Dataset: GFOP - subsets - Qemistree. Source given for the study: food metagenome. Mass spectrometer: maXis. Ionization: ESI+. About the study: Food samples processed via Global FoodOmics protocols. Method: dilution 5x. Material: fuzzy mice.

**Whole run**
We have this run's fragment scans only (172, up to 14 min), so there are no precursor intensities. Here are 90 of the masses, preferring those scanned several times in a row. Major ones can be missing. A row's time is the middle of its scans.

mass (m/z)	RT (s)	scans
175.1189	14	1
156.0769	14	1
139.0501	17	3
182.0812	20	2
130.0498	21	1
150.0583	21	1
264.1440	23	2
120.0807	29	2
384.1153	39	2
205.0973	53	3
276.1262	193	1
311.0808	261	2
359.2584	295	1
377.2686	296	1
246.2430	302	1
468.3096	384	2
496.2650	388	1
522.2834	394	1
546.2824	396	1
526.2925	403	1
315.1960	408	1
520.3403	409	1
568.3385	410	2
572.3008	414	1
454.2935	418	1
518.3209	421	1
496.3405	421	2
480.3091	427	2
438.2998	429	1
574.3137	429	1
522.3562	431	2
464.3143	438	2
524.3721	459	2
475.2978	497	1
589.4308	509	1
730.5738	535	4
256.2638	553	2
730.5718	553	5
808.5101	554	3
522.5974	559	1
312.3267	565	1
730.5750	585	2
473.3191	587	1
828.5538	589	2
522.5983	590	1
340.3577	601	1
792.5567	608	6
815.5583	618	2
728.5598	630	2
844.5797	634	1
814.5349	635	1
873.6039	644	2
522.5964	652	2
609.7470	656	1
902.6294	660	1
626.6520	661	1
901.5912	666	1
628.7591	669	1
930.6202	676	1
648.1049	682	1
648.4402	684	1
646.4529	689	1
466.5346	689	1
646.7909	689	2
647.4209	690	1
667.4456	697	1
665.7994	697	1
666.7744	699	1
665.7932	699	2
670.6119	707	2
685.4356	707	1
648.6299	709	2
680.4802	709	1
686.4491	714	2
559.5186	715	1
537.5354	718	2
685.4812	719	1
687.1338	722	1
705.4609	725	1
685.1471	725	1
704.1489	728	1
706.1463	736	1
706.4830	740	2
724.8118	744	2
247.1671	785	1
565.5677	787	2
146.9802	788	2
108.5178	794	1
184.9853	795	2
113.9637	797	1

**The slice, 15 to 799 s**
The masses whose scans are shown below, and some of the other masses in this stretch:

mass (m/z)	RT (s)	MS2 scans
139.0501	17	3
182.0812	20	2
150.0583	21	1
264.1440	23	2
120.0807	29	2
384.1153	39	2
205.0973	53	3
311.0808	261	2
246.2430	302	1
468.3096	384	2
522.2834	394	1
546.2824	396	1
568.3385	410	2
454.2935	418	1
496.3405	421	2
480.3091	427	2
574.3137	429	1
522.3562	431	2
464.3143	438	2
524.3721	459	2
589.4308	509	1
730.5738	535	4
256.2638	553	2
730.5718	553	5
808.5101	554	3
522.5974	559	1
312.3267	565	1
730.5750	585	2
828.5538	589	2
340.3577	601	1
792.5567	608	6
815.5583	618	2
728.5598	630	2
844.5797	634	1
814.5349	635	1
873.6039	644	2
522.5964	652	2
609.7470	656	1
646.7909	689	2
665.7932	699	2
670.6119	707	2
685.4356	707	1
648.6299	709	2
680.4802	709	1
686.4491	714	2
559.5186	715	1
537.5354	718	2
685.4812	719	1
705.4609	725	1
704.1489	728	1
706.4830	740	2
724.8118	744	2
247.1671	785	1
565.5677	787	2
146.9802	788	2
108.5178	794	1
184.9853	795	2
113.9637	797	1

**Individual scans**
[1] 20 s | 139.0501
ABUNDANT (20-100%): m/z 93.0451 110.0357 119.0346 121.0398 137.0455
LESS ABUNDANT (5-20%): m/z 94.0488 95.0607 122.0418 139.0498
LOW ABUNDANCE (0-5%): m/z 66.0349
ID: Likely Urocanic acid, O=C(O)C=Cc1cnc[nH]1 (C6H6N2O2, [M+H]+). Class: Azoles.
Annotated peaks: 93.0451 C5H5N2+ | 95.0607 C5H7N2+ | 121.0398 C6H5N2O+
Chance of each structure for C6H6N2O2 [M+H]+: Urocanic acid, O=C(O)C=Cc1cnc[nH]1 (0.83) | 2-(1H-pyrimidin-6-ylidene)acetic acid, O=C(O)C=C1C=CN=CN1 (0.06) | other (0.11)

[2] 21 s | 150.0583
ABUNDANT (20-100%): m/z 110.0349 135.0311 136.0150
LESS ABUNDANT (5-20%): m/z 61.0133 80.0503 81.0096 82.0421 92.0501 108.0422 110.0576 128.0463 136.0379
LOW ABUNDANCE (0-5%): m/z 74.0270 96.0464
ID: Best ion formula, uncertain: C5H12NO2S+. Much of the strong signal is not assigned to this ion.

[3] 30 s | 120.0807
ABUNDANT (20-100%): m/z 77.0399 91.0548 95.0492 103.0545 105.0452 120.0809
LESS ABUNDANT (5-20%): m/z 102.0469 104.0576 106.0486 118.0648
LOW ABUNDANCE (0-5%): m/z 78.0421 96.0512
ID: Ion formula C8H10N+; adduct and structure open.

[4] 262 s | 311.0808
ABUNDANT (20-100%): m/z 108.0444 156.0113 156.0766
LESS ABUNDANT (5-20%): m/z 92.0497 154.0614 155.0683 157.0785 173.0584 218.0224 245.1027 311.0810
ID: Likely Sulfadimethoxine, COc1cc(NS(=O)(=O)c2ccc(N)cc2)nc(OC)n1 (C12H14N4O4S, [M+H]+). Class: Benzene and substituted derivatives.
Annotated peaks: 92.0497 C6H6N+ (piece *c1ccc(N)cc1) | 108.0444 C6H6NO+ | 154.0614 C6H8N3O2+ (piece *Nc1cc(OC)nc(OC)n1) | 156.0113 C6H6NO2S+ (piece *S(=O)(=O)c1ccc(N)cc1) | 156.0766 C6H10N3O2+ (piece *Nc1cc(OC)nc(OC)n1) | 218.0224 C6H8N3O4S+ (piece *S(=O)(=O)Nc1cc(OC)nc(OC)n1) | 245.1027 C12H13N4O2+ | 311.0810 C12H15N4O4S+ precursor
Chance of each structure for C12H14N4O4S [M+H]+: Sulfadimethoxine, COc1cc(NS(=O)(=O)c2ccc(N)cc2)nc(OC)n1 (0.79) | sulphamoprine, COc1cc(OC)nc(NS(=O)(=O)c2ccc(N)cc2)n1 (0.09) | Sulfadoxine, COc1ncnc(NS(=O)(=O)c2ccc(N)cc2)c1OC (0.05) | other (0.07)

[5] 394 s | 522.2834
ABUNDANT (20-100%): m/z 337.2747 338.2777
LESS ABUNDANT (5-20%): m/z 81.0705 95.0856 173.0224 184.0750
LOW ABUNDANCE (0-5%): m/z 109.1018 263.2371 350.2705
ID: Tentatively the lipid LPS 18:2 (C24H44NO9P, [M+H]+).
Annotated peaks: 81.0705 C6H9+ | 95.0856 C7H11+ | 109.1018 C8H13+ | 184.0750 C12H10NO+ | 263.2371 C18H31O+ | 337.2747 C21H37O3+ | 350.2705 C21H36NO3+

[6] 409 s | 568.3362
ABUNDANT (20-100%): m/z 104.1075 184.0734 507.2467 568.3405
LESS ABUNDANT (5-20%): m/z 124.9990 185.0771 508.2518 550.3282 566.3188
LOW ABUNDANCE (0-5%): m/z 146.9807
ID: Probably LPC 22:6, C30H50NO7P, as [M+H]+.
Annotated peaks: 104.1075 C5H14NO+ | 124.9990 C2H6O4P+ | 184.0734 C5H15NO4P+ | 550.3282 C30H49NO6P+ | 568.3405 C30H51NO7P+ precursor

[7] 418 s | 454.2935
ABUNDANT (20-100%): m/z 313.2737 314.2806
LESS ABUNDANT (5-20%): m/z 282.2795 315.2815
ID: Probably LPE 16:0, C21H44NO7P, as [M+H]+.
Annotated peaks: 282.2795 C18H36NO+ | 313.2737 C19H37O3+

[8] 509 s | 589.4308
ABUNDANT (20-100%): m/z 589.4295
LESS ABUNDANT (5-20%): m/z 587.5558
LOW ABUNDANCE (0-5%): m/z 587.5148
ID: Best ion formula, uncertain: C30H62NaO9+. Another ion of the same compound would help confirm this.

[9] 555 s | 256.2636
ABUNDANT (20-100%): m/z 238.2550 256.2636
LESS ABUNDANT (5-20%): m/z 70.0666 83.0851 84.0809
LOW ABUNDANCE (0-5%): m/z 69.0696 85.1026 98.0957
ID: Ion C16H34NO+, likely [M+H]+ of C16H33NO; structure open.

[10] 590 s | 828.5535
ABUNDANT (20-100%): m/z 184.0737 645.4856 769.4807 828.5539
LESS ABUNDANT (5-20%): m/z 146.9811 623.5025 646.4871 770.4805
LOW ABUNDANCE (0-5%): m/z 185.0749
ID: Best ion formula, uncertain: C46H80NNaO8P+.
Annotated peaks: 146.9811 C2H5NaO4P+ | 769.4807 C43H71NaO8P+ | 828.5539 C46H80NNaO8P+ precursor

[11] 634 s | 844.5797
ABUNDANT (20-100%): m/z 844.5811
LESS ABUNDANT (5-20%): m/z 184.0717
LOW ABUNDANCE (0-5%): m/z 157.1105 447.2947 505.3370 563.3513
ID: Best ion formula, uncertain: C47H84NNaO8P+. Another ion of the same compound would help confirm this.

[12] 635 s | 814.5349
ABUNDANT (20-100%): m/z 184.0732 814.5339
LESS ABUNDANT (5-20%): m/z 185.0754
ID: Best ion formula, uncertain: C47H77NO8P+. Class: Glycerophospholipids. This scan alone may not settle the call.
Annotated peaks: 184.0732 C5H15NO4P+ | 814.5339 C47H77NO8P+ precursor

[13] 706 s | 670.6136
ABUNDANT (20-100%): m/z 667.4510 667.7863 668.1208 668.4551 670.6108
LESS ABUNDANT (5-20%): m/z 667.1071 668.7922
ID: Ion formula C42H81NNaO3+; adduct and structure open. Another ion of the same compound would help confirm this. Much of the strong signal is not assigned to this ion.

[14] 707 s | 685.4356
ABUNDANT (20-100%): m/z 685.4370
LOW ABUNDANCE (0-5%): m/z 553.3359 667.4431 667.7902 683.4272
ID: Best ion formula, uncertain: C42H63NaO4P+. Another ion of the same compound would help confirm this.

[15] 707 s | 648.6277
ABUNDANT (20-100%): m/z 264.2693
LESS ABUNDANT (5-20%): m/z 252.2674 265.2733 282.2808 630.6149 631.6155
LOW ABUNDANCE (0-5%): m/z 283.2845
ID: ceramide; Cer 18:1;O2/24:1; C42H81NO3; [M+H]+.
Annotated peaks: 252.2674 C17H34N+ | 264.2693 C18H34N+ | 630.6149 C42H80NO2+

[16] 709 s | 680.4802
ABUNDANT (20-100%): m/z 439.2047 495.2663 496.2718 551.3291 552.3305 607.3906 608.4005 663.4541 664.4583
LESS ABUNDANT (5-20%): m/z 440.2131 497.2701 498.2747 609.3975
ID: Likely Tris(2,4-di-tert-butylphenyl)phosphate, CC(C)(C)c1ccc(OP(=O)(Oc2ccc(C(C)(C)C)cc2C(C)(C)C)Oc2ccc(C(C)(C)C)cc2C(C)(C)C)c(C(C)(C)C)c1 (C42H63O4P, [M+NH4]+). Class: Organic phosphoric acids and derivatives.
Annotated peaks: 439.2047 C26H32O4P+ | 495.2663 C30H40O4P+ | 551.3291 C34H48O4P+ | 607.3906 C38H56O4P+ | 608.4005 C38H57O4P+• | 663.4541 C42H64O4P+
Chance of each structure for C42H63O4P [M+NH4]+: Tris(2,4-di-tert-butylphenyl)phosphate, CC(C)(C)c1ccc(OP(=O)(Oc2ccc(C(C)(C)C)cc2C(C)(C)C)Oc2ccc(C(C)(C)C)cc2C(C)(C)C)c(C(C)(C)C)c1 (0.80) | other (0.20)

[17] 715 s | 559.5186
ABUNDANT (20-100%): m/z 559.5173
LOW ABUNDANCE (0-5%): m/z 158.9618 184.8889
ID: Ion formula C34H68N2NaO2+; adduct and structure open. Another ion of the same compound would help confirm this.

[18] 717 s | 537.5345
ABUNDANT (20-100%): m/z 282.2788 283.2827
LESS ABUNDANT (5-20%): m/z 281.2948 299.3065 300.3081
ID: Tentatively N-[2-(hexadecanoylamino)ethyl]hexadecanamide, CCCCCCCCCCCCCCCC(=O)NCCNC(=O)CCCCCCCCCCCCCCC or a related isomer (C34H68N2O2, [M+H]+). Class: Fatty Acyls.
Annotated peaks: 281.2948 C18H37N2+ | 282.2788 C18H36NO+ | 299.3065 C18H39N2O+

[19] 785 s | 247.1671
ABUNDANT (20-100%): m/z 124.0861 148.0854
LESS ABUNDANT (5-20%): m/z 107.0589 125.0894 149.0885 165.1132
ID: Best ion formula, uncertain: C12H19N6+.
Annotated peaks: 124.0861 C6H10N3+ | 165.1132 C8H13N4+

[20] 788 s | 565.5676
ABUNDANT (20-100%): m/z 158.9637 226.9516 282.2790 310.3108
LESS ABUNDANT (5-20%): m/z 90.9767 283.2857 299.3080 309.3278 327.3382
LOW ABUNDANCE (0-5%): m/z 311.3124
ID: Best ion formula, uncertain: C36H73N2O2+. Much of the strong signal is not assigned to this ion.

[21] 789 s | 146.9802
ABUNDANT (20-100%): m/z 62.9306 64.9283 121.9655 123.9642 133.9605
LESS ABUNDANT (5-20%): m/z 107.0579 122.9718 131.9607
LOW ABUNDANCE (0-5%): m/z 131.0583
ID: Reads as inorganic or metal-containing ion.

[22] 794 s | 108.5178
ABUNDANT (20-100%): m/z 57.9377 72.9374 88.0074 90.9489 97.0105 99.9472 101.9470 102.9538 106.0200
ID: Reads as inorganic or metal-containing ion. This scan alone may not settle the call.

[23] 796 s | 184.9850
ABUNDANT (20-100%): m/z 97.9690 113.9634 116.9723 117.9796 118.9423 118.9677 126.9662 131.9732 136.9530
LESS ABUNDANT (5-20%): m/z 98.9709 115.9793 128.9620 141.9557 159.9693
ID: Reads as inorganic or metal-containing ion. This scan alone may not settle the call.

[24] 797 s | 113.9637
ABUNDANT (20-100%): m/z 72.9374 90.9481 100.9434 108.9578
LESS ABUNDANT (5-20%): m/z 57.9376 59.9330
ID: Reads as inorganic or metal-containing ion.

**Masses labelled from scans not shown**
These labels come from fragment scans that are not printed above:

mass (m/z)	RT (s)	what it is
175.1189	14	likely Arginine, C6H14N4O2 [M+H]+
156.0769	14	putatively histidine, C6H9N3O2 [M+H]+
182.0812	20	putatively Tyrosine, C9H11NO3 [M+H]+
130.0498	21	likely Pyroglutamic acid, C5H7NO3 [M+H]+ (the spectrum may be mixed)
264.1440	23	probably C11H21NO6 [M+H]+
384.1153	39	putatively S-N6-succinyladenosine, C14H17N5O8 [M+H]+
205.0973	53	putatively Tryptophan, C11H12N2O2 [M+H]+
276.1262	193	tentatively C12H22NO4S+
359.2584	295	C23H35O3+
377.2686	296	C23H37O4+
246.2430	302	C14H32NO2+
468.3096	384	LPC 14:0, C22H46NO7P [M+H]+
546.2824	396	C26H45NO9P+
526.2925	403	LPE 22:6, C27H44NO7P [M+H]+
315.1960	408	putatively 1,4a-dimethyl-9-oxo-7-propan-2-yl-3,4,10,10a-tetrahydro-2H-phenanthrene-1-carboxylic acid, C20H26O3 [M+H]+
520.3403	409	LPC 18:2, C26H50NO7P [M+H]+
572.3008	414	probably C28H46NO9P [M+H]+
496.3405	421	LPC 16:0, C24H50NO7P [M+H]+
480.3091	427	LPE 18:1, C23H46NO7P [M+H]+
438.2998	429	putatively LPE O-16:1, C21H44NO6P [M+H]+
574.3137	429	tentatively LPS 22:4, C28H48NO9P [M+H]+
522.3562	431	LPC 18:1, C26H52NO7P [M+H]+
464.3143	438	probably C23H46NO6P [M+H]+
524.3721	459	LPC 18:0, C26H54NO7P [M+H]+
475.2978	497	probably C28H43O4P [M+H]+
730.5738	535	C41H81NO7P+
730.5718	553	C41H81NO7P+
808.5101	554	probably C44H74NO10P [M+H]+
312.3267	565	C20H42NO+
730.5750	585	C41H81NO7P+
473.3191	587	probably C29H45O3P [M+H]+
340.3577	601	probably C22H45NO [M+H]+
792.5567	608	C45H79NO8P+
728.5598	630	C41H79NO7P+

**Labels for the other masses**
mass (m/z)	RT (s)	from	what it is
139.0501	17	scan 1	likely Urocanic acid, C6H6N2O2 [M+H]+
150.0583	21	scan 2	tentatively C5H12NO2S+ (the spectrum may be mixed)
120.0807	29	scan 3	probably C8H10N+
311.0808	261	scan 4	likely Sulfadimethoxine, C12H14N4O4S [M+H]+, often an added standard
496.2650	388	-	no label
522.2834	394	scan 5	tentatively LPS 18:2, C24H44NO9P [M+H]+
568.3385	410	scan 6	likely LPC 22:6, C30H50NO7P [M+H]+
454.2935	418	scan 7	likely LPE 16:0, C21H44NO7P [M+H]+
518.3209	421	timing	probably [M+Na]+ of the molecule that gives 496.3405 (LPC 16:0)
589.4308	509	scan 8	tentatively C30H62NaO9+
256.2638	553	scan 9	probably C16H33NO [M+H]+
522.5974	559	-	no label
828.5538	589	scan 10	tentatively C46H80NNaO8P+
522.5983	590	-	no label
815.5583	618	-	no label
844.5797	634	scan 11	tentatively C47H84NNaO8P+
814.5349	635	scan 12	tentatively C47H77NO8P+
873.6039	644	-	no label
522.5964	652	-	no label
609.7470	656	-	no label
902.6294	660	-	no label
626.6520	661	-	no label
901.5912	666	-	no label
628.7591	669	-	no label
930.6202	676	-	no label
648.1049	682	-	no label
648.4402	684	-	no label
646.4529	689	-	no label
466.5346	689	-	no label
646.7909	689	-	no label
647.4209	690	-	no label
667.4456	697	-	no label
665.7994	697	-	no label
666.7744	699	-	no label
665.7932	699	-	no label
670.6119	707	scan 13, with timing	probably [M+Na]+ of the molecule that gives 648.6299 (Cer 18:1;O2/24:1)
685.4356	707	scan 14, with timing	probably [M+Na]+ of the molecule that gives 680.4802 (likely Tris(2,4-di-tert-butylphenyl)phosphate), usually a lab contaminant
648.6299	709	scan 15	Cer 18:1;O2/24:1, C42H81NO3 [M+H]+
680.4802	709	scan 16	likely Tris(2,4-di-tert-butylphenyl)phosphate, C42H63O4P [M+NH4]+, usually a lab contaminant
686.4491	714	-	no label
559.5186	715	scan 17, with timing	probably [M+Na]+ of the molecule that gives 537.5354 (tentatively N-[2-(hexadecanoylamino)ethyl]hexadecanamide or an isomer), usually a lab contaminant
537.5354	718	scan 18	tentatively N-[2-(hexadecanoylamino)ethyl]hexadecanamide or an isomer, C34H68N2O2 [M+H]+, usually a lab contaminant
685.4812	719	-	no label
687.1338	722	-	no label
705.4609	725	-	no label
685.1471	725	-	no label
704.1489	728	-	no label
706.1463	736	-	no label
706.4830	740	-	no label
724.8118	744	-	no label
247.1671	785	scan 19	tentatively C12H19N6+
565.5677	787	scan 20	tentatively C36H73N2O2+ (the spectrum may be mixed)
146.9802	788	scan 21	probably an inorganic or metal-containing ion
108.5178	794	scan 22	probably an inorganic or metal-containing ion
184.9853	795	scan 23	probably an inorganic or metal-containing ion
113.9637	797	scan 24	probably an inorganic or metal-containing ion

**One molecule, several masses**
- At 421 s, 2 masses probably come from one molecule, LPC 16:0 (C24H50NO7P): 496.3405 [M+H]+ and 518.3209 [M+Na]+.
- At 709 s, 2 masses probably come from one molecule, Cer 18:1;O2/24:1 (C42H81NO3): 648.6299 [M+H]+ and 670.6119 [M+Na]+.
- At 709 s, 2 masses probably come from one molecule, likely Tris(2,4-di-tert-butylphenyl)phosphate (C42H63O4P), usually a lab contaminant: 680.4802 [M+NH4]+ and 685.4356 [M+Na]+.
- At 718 s, 2 masses probably come from one molecule, tentatively N-[2-(hexadecanoylamino)ethyl]hexadecanamide or an isomer (C34H68N2O2), usually a lab contaminant: 537.5354 [M+H]+ and 559.5186 [M+Na]+.